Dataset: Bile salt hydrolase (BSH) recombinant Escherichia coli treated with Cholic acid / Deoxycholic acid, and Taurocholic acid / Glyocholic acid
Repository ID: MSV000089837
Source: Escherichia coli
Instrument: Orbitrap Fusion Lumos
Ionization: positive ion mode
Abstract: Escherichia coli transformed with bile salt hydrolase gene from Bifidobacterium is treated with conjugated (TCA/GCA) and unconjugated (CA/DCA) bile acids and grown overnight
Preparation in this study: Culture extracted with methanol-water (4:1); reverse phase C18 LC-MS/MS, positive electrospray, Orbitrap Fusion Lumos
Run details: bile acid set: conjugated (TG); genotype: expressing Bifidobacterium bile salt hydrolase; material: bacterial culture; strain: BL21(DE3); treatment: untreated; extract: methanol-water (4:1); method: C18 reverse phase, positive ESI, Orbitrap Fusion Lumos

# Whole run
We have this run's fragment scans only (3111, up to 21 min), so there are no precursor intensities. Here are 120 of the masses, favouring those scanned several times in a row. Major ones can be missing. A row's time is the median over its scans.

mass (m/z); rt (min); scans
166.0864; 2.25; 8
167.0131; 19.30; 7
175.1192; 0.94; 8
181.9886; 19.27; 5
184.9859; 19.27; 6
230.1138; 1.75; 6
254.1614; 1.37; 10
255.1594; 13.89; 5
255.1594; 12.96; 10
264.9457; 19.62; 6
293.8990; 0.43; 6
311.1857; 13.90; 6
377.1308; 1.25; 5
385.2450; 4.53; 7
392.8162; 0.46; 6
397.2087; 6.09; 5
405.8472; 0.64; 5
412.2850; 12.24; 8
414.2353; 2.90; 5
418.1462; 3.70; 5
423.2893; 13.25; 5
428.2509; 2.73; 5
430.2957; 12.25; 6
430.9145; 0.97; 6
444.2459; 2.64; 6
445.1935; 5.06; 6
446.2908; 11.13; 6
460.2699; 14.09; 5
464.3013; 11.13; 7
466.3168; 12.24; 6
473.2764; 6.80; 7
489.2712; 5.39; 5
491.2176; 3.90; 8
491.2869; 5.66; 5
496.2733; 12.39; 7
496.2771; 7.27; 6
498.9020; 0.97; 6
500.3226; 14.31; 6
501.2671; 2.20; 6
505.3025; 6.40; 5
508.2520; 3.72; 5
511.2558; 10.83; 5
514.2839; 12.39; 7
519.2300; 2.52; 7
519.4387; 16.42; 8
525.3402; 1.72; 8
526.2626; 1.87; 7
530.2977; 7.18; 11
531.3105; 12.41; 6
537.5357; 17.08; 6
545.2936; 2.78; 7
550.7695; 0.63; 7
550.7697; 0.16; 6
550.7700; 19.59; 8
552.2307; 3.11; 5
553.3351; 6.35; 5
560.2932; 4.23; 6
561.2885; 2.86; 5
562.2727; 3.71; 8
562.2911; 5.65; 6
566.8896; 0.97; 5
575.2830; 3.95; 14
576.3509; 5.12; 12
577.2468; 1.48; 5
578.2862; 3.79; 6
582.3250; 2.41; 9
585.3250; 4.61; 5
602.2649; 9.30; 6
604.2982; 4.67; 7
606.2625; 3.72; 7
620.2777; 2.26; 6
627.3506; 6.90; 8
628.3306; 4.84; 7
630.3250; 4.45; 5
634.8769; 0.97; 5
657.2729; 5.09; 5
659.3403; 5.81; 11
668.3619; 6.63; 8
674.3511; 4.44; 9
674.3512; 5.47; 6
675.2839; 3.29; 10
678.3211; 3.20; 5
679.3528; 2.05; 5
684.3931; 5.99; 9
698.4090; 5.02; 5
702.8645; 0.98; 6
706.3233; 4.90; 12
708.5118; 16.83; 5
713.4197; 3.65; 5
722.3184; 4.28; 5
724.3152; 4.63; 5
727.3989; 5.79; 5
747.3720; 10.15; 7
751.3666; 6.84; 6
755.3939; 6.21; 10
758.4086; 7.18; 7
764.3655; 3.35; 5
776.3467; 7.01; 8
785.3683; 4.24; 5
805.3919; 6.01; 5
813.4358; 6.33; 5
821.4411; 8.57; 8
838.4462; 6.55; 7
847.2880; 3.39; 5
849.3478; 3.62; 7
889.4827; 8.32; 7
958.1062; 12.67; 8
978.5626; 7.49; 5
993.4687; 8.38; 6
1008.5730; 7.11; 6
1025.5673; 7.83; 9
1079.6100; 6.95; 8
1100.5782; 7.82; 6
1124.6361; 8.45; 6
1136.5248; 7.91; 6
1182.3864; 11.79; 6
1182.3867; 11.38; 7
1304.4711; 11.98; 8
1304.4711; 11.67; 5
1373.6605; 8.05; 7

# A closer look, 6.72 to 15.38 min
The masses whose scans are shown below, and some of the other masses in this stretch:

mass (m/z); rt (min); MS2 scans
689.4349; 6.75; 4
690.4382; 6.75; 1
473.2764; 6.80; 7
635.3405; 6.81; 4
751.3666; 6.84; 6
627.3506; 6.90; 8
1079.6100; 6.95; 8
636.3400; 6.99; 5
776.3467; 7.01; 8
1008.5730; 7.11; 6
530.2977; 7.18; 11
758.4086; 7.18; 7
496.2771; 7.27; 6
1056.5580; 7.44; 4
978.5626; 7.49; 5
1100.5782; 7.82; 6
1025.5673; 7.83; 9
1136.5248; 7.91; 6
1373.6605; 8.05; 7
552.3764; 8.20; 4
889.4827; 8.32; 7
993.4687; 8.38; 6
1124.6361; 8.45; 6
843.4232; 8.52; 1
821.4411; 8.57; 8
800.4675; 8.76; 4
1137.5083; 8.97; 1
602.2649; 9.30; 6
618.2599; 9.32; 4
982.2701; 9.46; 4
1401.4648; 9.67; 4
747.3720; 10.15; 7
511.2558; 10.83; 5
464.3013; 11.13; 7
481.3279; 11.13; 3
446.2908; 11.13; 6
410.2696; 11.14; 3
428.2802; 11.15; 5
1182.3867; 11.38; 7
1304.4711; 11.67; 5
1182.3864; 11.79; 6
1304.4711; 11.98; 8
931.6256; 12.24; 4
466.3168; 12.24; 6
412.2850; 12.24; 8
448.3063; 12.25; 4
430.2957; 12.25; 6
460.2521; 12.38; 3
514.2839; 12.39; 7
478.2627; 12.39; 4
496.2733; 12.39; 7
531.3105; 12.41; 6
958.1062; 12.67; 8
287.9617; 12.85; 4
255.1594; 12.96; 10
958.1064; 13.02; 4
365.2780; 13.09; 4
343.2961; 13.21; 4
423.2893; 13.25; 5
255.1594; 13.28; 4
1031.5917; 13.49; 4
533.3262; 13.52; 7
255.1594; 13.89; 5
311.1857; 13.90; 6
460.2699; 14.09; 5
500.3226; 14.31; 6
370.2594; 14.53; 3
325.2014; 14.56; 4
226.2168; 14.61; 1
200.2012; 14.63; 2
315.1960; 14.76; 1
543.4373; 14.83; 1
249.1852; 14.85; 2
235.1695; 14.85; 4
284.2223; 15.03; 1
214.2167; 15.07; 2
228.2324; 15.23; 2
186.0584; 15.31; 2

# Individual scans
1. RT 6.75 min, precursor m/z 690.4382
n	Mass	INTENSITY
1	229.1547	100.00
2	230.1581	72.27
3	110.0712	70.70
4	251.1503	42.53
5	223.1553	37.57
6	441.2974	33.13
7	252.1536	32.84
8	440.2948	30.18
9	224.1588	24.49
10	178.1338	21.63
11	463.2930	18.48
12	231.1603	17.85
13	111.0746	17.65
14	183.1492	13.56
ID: [M+H]+ of C34H56N8O7; a weak lead is CC(C)CC(N)C(=O)NC(Cc1cnc[nH]1)C(=O)NC(CC(C)C)C(=O)N1CCCC1C(=O)NC(CC(C)C)C(=O)N1CCCC1C(=O)O or something close to it. Confidence 0.52. Likely class: Polypeptides. What was isolated is the M+1 isotope of that ion.

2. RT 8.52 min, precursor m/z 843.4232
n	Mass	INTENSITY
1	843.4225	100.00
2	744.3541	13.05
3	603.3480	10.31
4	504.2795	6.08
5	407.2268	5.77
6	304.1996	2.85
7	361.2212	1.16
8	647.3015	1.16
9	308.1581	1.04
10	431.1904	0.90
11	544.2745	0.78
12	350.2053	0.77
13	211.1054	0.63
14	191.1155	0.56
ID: Best ion formula, uncertain: C38H60N8NaO12+. Confidence 0.58.
Ranked candidates for C38H60N8O12 [M+Na]+:
  CC(C)CC(NC(=O)C(NC(=O)C1CCCN1C(=O)C(CCC(=O)O)NC(=O)C1CCC(=O)N1)C(C)C)C(=O)NCC(=O)N1CCCC1C(=O)NC(C(=O)O)C(C)C (in silico): 0.10
  other: 0.90
Peak formulas, by exact mass:
  m/z 191.1155 C9H16N2NaO+
  m/z 304.1996 C15H27N3NaO2+
  m/z 308.1581 C13H23N3NaO4+
  m/z 843.4225 precursor

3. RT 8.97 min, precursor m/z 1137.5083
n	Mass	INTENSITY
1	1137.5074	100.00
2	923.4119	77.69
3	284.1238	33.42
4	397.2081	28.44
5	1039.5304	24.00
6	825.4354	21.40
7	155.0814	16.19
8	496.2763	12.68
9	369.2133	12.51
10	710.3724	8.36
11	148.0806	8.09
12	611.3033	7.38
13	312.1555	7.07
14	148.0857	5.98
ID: Precursor loses H3PO4 to 1039.5304. Fragments with one fitting formula: 155.0814 C7H11N2O2+.

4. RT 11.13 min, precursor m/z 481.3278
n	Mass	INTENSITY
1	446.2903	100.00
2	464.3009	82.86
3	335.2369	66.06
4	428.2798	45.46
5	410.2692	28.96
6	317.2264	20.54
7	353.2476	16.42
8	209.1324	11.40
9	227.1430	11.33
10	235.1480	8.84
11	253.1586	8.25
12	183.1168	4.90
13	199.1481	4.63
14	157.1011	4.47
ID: Tentatively 7-oxo-glycodeoxycholate, CC(CCC(=O)NCC(=O)O)C1CCC2C3C(=O)CC4CC(O)CCC4(C)C3CC(O)C12C (C26H41NO6, [M+NH4]+). Confidence 0.60. Likely class: Steroids and steroid derivatives.
Ranked candidates for C26H41NO6 [M+NH4]+:
  7-oxo-glycodeoxycholate, CC(CCC(=O)NCC(=O)O)C1CCC2C3C(=O)CC4CC(O)CCC4(C)C3CC(O)C12C: 0.60
  other: 0.40
Peak formulas, by exact mass:
  m/z 157.1011 C12H13+
  m/z 183.1168 C14H15+
  m/z 199.1481 C15H19+
  m/z 209.1324 C16H17+
  m/z 227.1430 C16H19O+
  m/z 235.1480 C18H19+
  m/z 253.1586 C18H21O+
  m/z 317.2264 C24H29+
  m/z 335.2369 C24H31O+
  m/z 353.2476 C24H33O2+
  m/z 410.2692 C26H36NO3+
  m/z 428.2798 C26H38NO4+ (2 H2O + NH3 lost)
  m/z 446.2903 C26H40NO5+ (H2O + NH3 lost)
  m/z 464.3009 C26H42NO6+ (NH3 lost)

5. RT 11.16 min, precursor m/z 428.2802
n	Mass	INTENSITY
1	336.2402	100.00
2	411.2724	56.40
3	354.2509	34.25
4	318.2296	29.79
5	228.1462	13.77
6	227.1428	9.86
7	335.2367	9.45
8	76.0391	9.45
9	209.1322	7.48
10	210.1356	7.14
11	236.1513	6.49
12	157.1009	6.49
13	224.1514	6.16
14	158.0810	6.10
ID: Comes out with scan 4, and the two masses fit one molecule, C26H41NO6, as [M+NH4]+ there and [M+H-2H2O]+ here. That would make the ion C26H38NO4+.

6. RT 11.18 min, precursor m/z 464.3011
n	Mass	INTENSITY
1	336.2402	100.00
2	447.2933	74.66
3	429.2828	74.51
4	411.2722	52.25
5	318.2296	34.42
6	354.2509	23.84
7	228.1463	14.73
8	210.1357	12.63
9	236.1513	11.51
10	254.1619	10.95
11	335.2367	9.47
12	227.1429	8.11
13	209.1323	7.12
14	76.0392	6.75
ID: Appears at about the same time as scan 4, and the two masses fit one molecule, C26H41NO6, as [M+NH4]+ there and [M+H]+ here. So this ion is probably C26H42NO6+.

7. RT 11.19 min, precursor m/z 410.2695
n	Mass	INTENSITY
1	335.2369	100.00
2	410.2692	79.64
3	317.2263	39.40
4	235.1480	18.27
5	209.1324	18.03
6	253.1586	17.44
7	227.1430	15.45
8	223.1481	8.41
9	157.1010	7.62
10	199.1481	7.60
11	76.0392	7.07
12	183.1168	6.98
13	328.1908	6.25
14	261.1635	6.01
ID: Best ion formula, uncertain: C26H36NO3+. May be an in-source fragment. Confidence 0.77.
Peak formulas, by exact mass:
  m/z 76.0392 C2H6NO2+
  m/z 157.1010 C12H13+
  m/z 183.1168 C14H15+
  m/z 199.1481 C15H19+
  m/z 209.1324 C16H17+
  m/z 223.1481 C17H19+ (C9H17NO3 lost)
  m/z 227.1430 C16H19O+ (C10H17NO2 lost)
  m/z 235.1480 C18H19+ (C8H17NO3 lost)
  m/z 253.1586 C18H21O+ (C8H15NO2 lost)
  m/z 261.1635 C20H21+ (C6H15NO3 lost)
  m/z 317.2263 C24H29+ (C2H7NO3 lost)
  m/z 328.1908 C20H26NO3+ (C6H10 lost)
  m/z 335.2369 C24H31O+ (C2H5NO2 lost)
  m/z 410.2692 precursor

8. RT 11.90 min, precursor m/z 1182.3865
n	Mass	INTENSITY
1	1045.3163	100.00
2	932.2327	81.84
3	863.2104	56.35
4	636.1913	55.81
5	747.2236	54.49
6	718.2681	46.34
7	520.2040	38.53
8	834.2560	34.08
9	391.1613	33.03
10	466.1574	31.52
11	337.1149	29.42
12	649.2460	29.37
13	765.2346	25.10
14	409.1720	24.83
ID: Unassigned.

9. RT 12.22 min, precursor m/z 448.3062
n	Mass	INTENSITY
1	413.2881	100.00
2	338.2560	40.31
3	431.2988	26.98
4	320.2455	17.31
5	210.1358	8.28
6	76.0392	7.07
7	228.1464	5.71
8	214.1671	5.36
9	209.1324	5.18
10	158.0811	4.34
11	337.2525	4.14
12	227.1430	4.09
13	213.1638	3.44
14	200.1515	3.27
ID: Best ion formula, uncertain: C26H42NO5+. Much of the strong signal is not assigned to this ion.

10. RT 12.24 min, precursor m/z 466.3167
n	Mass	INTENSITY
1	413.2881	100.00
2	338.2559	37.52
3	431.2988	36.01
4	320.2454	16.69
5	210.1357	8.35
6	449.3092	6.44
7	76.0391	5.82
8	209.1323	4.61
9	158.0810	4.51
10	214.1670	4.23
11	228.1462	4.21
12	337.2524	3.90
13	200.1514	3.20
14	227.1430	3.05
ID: The ion is C26H44NO6+.

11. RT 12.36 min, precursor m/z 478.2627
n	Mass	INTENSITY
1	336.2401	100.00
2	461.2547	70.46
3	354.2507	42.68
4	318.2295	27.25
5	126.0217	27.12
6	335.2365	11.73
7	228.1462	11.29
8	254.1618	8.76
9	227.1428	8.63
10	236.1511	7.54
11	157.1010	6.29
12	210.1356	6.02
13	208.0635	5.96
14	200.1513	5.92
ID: Best ion formula, uncertain: C26H40NO5S+. May be an in-source fragment. Much of the strong signal is not assigned to this ion.

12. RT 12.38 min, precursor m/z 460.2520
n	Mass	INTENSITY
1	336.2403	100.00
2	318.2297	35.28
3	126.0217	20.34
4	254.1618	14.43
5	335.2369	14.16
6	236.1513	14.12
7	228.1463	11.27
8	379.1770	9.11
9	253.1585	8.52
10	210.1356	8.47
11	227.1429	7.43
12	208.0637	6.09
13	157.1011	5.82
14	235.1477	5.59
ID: The ion is C26H38NO4S+. May be an in-source fragment. Much of the strong signal is not assigned to this ion.

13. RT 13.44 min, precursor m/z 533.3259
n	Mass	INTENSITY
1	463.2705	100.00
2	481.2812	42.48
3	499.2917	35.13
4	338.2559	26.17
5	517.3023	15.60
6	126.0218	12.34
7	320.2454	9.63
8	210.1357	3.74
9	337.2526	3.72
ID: Best ion formula, uncertain: C26H49N2O7S+.

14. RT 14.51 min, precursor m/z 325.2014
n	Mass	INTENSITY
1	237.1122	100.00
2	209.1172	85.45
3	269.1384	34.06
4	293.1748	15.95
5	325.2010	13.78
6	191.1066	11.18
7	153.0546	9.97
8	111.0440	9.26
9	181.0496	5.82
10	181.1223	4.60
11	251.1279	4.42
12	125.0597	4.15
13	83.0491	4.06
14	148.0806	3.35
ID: Likely formula C18H28O5 ([M+H]+, ion C18H29O5+). Confidence 0.83.
Peak formulas, by exact mass:
  m/z 83.0491 C5H7O+
  m/z 111.0440 C6H7O2+
  m/z 125.0597 C7H9O2+
  m/z 153.0546 C8H9O3+ (C10H20O2 lost)
  m/z 181.0496 C9H9O4+ (C9H20O lost)
  m/z 181.1223 C11H17O2+ (C7H12O3 lost)
  m/z 191.1066 C12H15O2+ (C6H14O3 lost)
  m/z 209.1172 C12H17O3+ (C6H12O2 lost)
  m/z 237.1122 C13H17O4+ (C5H12O lost)
  m/z 251.1279 C14H19O4+ (C4H10O lost)
  m/z 269.1384 C14H21O5+ (C4H8 lost)
  m/z 293.1748 C17H25O4+ (CH4O lost)
  m/z 325.2010 precursor

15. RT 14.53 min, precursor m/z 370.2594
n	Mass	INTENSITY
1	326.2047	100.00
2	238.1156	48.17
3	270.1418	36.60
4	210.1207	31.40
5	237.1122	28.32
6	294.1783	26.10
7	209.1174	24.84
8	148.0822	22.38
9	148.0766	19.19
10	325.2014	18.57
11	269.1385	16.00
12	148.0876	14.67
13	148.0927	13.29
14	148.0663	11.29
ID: Best ion formula, uncertain: C20H36NO5+. The call may need more than this one scan. Much of the strong signal is not assigned to this ion.

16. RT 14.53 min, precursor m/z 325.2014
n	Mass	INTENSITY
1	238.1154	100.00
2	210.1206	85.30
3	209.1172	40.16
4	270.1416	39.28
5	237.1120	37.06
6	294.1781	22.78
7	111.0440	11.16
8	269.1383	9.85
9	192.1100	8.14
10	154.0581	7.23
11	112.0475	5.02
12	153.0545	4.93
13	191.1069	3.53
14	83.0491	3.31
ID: Best ion formula, uncertain: C18H29O5+. This scan alone may not settle the call. Much of the strong signal is not assigned to this ion.

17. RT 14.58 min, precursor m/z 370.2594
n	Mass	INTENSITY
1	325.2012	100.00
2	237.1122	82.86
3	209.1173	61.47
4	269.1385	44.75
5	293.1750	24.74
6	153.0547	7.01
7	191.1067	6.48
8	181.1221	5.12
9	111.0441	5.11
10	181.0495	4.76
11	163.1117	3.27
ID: Best ion formula, uncertain: C20H36NO5+. Confidence 0.58.
Peak formulas, by exact mass:
  m/z 111.0441 C6H7O2+
  m/z 153.0547 C8H9O3+
  m/z 181.0495 C9H9O4+
  m/z 181.1221 C11H17O2+ (C9H19NO3 lost)
  m/z 191.1067 C12H15O2+
  m/z 209.1173 C12H17O3+ (C8H19NO2 lost)
  m/z 269.1385 C14H21O5+ (C6H15N lost)
  m/z 293.1750 C17H25O4+
  m/z 325.2012 C18H29O5+ (C2H7N lost)

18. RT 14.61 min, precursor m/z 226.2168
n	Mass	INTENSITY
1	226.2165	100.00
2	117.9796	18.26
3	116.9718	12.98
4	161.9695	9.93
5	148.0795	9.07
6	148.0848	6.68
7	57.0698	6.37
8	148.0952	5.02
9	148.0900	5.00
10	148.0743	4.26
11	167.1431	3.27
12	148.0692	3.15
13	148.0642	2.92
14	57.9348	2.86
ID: Best ion formula, uncertain: C14H28NO+. Another ion of the same compound would help confirm this.

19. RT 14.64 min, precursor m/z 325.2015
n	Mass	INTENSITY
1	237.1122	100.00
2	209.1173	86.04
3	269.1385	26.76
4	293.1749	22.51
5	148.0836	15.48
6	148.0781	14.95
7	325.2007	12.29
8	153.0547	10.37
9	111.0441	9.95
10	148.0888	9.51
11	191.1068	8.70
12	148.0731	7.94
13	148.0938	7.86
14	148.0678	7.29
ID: Likely formula C18H28O5 ([M+H]+, ion C18H29O5+). Confidence 0.79.
Peak formulas, by exact mass:
  m/z 111.0441 C6H7O2+
  m/z 153.0547 C8H9O3+ (C10H20O2 lost)
  m/z 191.1068 C12H15O2+ (C6H14O3 lost)
  m/z 209.1173 C12H17O3+ (C6H12O2 lost)
  m/z 237.1122 C13H17O4+ (C5H12O lost)
  m/z 269.1385 C14H21O5+ (C4H8 lost)
  m/z 293.1749 C17H25O4+ (CH4O lost)
  m/z 325.2007 precursor

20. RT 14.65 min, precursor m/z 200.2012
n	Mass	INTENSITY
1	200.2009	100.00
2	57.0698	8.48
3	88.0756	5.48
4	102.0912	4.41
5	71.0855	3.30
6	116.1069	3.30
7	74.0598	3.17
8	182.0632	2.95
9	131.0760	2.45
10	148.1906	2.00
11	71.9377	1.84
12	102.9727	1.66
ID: Likely Dodecanamide, CCCCCCCCCCCC(N)=O or a close isomer (C12H25NO, [M+H]+). Confidence 0.72. Likely class: Fatty Acyls.
Peak formulas, by exact mass:
  m/z 57.0698 C4H9+ (C8H17NO lost)
  m/z 71.0855 C5H11+ (C7H15NO lost)
  m/z 74.0598 C3H8NO+ (C9H18 lost)
  m/z 88.0756 C4H10NO+ (C8H16 lost)
  m/z 102.0912 C5H12NO+ (C7H14 lost)
  m/z 116.1069 C6H14NO+ (C6H12 lost)
  m/z 200.2009 precursor

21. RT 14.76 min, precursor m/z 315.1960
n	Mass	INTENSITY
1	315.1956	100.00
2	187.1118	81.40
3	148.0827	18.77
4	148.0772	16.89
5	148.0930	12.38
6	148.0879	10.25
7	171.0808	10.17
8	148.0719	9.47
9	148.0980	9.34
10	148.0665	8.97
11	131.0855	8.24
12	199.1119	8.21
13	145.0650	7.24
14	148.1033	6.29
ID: [M+H]+ of C20H26O3; a weak lead is CC(C)c1ccc2c(c1)C(=O)CC1C(C)(C(=O)O)CCCC21C or something close to it. Confidence 0.51.
Ranked candidates for C20H26O3 [M+H]+:
  CC(C)c1ccc2c(c1)C(=O)CC1C(C)(C(=O)O)CCCC21C: 0.36
  other: 0.64
Peak formulas, by exact mass:
  m/z 131.0855 C10H11+ (C10H16O3 lost)
  m/z 145.0650 C10H9O+ (C10H18O2 lost)
  m/z 171.0808 C12H11O+ (C8H16O2 lost)
  m/z 187.1118 C13H15O+ (C7H12O2 lost)
  m/z 199.1119 C14H15O+ (C6H12O2 lost)
  m/z 315.1956 precursor

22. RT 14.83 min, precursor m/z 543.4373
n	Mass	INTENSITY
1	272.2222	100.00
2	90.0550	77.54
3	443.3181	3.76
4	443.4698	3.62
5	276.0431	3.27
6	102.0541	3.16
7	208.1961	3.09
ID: Best ion formula, uncertain: C30H59N2O6+. Confidence 0.74.
Peak formulas, by exact mass:
  m/z 90.0550 C3H8NO2+
  m/z 272.2222 C15H30NO3+

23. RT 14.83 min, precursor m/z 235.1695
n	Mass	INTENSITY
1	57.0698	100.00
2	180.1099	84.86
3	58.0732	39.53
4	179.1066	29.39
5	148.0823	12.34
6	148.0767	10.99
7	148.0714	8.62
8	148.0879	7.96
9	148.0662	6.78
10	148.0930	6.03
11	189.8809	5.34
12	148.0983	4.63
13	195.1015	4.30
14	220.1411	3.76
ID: Likely formula C15H22O2 ([M+H]+, ion C15H23O2+). Much of the strong signal is not assigned to this ion.

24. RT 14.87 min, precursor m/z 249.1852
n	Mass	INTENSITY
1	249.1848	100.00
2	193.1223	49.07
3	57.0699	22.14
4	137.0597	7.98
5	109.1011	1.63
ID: Likely 3',5'-Bis(tert-butyl)-4'-hydroxyacetophenone, CC(=O)c1cc(C(C)(C)C)c(O)c(C(C)(C)C)c1 (C16H24O2, [M+H]+). Confidence 0.76.
Ranked candidates for C16H24O2 [M+H]+:
  3',5'-Bis(tert-butyl)-4'-hydroxyacetophenone, CC(=O)c1cc(C(C)(C)C)c(O)c(C(C)(C)C)c1: 0.76
  1-(3,5-ditert-butyl-2-hydroxyphenyl)ethanone, CC(=O)c1cc(C(C)(C)C)cc(C(C)(C)C)c1O: 0.03
  7-tert-butyl-2,2,8-trimethyl-3,4-dihydrochromen-6-ol, Cc1c2c(cc(O)c1C(C)(C)C)CCC(C)(C)O2: 0.03
  other: 0.18
Peak formulas, by exact mass:
  m/z 57.0699 C4H9+ (C12H16O2 lost)
  m/z 137.0597 C8H9O2+ (C8H16 lost)
  m/z 193.1223 C12H17O2+ (C4H8 lost)
  m/z 249.1848 precursor

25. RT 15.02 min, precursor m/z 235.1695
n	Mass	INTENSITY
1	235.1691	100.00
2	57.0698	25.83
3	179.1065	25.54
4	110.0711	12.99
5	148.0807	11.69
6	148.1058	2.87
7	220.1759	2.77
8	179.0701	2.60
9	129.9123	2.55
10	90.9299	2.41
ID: The ion is C15H23O2+. This scan alone may not settle the call.

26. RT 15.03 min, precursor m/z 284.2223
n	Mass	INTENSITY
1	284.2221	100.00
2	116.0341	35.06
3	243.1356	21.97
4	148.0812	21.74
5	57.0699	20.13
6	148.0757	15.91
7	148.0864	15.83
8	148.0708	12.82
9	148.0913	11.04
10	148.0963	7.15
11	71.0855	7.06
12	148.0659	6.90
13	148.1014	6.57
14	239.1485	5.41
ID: Fragments with one fitting formula: 116.0341 C4H6NO3+, 71.0855 C5H11+, 57.0699 C4H9+.

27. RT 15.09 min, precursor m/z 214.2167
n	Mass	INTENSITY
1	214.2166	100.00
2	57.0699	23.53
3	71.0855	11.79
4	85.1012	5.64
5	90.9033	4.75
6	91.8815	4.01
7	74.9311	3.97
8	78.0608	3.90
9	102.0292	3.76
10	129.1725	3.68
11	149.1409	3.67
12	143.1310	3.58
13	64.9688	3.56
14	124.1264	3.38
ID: Likely formula C13H27NO ([M+H]+, ion C13H28NO+). Confidence 0.78.
Peak formulas, by exact mass:
  m/z 57.0699 C4H9+ (C9H19NO lost)
  m/z 71.0855 C5H11+ (C8H17NO lost)
  m/z 85.1012 C6H13+ (C7H15NO lost)
  m/z 214.2166 precursor

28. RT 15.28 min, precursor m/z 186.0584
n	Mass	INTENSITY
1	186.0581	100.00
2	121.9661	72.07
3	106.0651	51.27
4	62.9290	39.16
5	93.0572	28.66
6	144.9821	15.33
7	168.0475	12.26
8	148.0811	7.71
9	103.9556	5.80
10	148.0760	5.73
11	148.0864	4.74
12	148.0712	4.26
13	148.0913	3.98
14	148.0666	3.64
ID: Likely metal adduct ion. Confidence 0.51.

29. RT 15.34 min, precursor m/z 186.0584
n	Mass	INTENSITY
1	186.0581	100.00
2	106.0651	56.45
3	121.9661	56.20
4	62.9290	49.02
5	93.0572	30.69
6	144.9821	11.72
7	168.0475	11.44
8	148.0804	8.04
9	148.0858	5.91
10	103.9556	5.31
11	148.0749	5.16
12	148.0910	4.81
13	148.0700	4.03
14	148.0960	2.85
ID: Likely metal adduct ion. Confidence 0.51.

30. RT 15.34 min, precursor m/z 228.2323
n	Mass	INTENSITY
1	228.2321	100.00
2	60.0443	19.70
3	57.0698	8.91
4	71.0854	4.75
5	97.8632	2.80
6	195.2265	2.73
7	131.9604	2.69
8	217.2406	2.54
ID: Likely formula C14H29NO ([M+H]+, ion C14H30NO+). Confidence 0.89.
Ranked candidates for C14H29NO [M+H]+:
  N-dodecylacetamide, CCCCCCCCCCCCNC(C)=O: 0.48
  other: 0.52
Peak formulas, by exact mass:
  m/z 57.0698 C4H9+ (C10H21NO lost)
  m/z 60.0443 C2H6NO+ (C12H24 lost)
  m/z 71.0854 C5H11+ (C9H19NO lost)
  m/z 228.2321 precursor

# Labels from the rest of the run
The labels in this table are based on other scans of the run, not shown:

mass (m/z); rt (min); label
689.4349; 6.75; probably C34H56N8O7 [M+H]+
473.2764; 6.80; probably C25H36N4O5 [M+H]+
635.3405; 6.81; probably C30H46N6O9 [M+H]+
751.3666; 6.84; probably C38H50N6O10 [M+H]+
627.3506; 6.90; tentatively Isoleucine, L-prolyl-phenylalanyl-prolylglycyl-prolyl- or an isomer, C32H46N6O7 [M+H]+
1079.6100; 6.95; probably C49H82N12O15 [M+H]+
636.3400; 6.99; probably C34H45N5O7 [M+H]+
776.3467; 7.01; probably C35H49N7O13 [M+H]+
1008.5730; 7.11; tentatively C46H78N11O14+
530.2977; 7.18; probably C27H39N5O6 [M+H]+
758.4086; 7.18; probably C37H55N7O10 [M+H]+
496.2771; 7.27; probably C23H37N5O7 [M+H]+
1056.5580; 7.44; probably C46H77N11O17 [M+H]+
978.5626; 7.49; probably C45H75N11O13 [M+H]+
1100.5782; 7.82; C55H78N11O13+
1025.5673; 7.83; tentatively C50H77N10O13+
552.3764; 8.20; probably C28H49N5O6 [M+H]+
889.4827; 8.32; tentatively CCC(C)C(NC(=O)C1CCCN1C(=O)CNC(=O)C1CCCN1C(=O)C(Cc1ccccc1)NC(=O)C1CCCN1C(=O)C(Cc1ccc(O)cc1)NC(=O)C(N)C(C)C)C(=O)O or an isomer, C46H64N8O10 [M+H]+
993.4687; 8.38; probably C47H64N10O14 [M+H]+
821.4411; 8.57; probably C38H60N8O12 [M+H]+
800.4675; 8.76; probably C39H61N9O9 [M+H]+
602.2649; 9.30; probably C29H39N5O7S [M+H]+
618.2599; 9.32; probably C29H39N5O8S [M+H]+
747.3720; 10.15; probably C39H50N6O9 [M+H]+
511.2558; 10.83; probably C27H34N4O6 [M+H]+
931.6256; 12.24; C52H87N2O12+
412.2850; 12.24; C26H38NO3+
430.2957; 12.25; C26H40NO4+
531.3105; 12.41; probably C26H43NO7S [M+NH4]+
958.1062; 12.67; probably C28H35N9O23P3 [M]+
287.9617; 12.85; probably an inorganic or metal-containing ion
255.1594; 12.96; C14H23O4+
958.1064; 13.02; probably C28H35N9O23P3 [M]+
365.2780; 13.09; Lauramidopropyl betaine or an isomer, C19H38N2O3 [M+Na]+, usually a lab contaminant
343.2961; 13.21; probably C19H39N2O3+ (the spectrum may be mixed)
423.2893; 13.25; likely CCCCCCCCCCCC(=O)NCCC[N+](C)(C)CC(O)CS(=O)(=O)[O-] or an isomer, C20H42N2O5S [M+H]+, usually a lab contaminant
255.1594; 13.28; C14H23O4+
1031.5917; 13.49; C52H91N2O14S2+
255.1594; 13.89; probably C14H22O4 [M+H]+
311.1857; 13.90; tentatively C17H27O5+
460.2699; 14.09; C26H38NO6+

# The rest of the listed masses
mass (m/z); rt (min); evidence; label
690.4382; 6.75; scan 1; perhaps an isotope peak of C34H57N8O7+
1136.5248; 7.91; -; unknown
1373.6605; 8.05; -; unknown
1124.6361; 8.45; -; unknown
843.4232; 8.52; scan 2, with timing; probably [M+Na]+ of the molecule that gives 821.4411 (C38H60N8O12)
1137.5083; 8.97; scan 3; unknown
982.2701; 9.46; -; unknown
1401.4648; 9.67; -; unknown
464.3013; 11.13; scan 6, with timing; probably [M+H]+ of the molecule that gives 481.3279 (tentatively 7-oxo-glycodeoxycholate)
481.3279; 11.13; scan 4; tentatively 7-oxo-glycodeoxycholate, C26H41NO6 [M+NH4]+
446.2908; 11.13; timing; probably [M+H-H2O]+ of the molecule that gives 481.3279 (tentatively 7-oxo-glycodeoxycholate)
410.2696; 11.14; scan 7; tentatively C26H36NO3+
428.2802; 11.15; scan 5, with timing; probably [M+H-2H2O]+ of the molecule that gives 481.3279 (tentatively 7-oxo-glycodeoxycholate)
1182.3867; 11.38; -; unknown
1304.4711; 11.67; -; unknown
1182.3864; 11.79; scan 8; unknown
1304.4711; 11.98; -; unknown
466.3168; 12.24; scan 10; probably C26H44NO6+
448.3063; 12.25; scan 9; tentatively C26H42NO5+ (the spectrum may be mixed)
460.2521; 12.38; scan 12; probably C26H38NO4S+ (the spectrum may be mixed)
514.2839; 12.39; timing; probably [M+H]+ of the molecule that gives 531.3105 (C26H43NO7S)
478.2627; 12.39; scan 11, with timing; probably [M+H-2H2O]+ of the molecule that gives 531.3105 (C26H43NO7S)
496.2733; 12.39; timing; probably [M+H-H2O]+ of the molecule that gives 531.3105 (C26H43NO7S)
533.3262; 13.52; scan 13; tentatively C26H49N2O7S+
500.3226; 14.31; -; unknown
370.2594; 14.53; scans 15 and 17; tentatively C20H36NO5+ (the spectrum may be mixed)
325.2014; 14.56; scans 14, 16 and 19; probably C18H28O5 [M+H]+
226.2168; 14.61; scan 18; tentatively C14H28NO+
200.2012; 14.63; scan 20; likely Dodecanamide or an isomer, C12H25NO [M+H]+, usually a lab contaminant
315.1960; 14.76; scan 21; tentatively CC(C)c1ccc2c(c1)C(=O)CC1C(C)(C(=O)O)CCCC21C or an isomer, C20H26O3 [M+H]+
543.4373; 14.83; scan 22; tentatively C30H59N2O6+
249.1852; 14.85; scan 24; likely 3',5'-Bis(tert-butyl)-4'-hydroxyacetophenone, C16H24O2 [M+H]+, usually a lab contaminant
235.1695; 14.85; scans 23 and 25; probably C15H22O2 [M+H]+ (the spectrum may be mixed)
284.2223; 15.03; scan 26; unknown
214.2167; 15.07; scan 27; probably C13H27NO [M+H]+
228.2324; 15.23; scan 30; probably C14H29NO [M+H]+
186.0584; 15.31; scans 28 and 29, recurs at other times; probably a metal adduct ion (perhaps background, or a peak's tail)

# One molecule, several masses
- At 8.57 min, 2 masses probably come from one molecule, C38H60N8O12: 821.4411 [M+H]+ and 843.4232 [M+Na]+.
- At 11.13 min, 4 masses probably come from one molecule, tentatively 7-oxo-glycodeoxycholate (C26H41NO6): 481.3279 [M+NH4]+, 464.3013 [M+H]+, 446.2908 [M+H-H2O]+ and 428.2802 [M+H-2H2O]+.
- At 12.41 min, 4 masses probably come from one molecule, C26H43NO7S: 531.3105 [M+NH4]+, 514.2839 [M+H]+, 496.2733 [M+H-H2O]+ and 478.2627 [M+H-2H2O]+.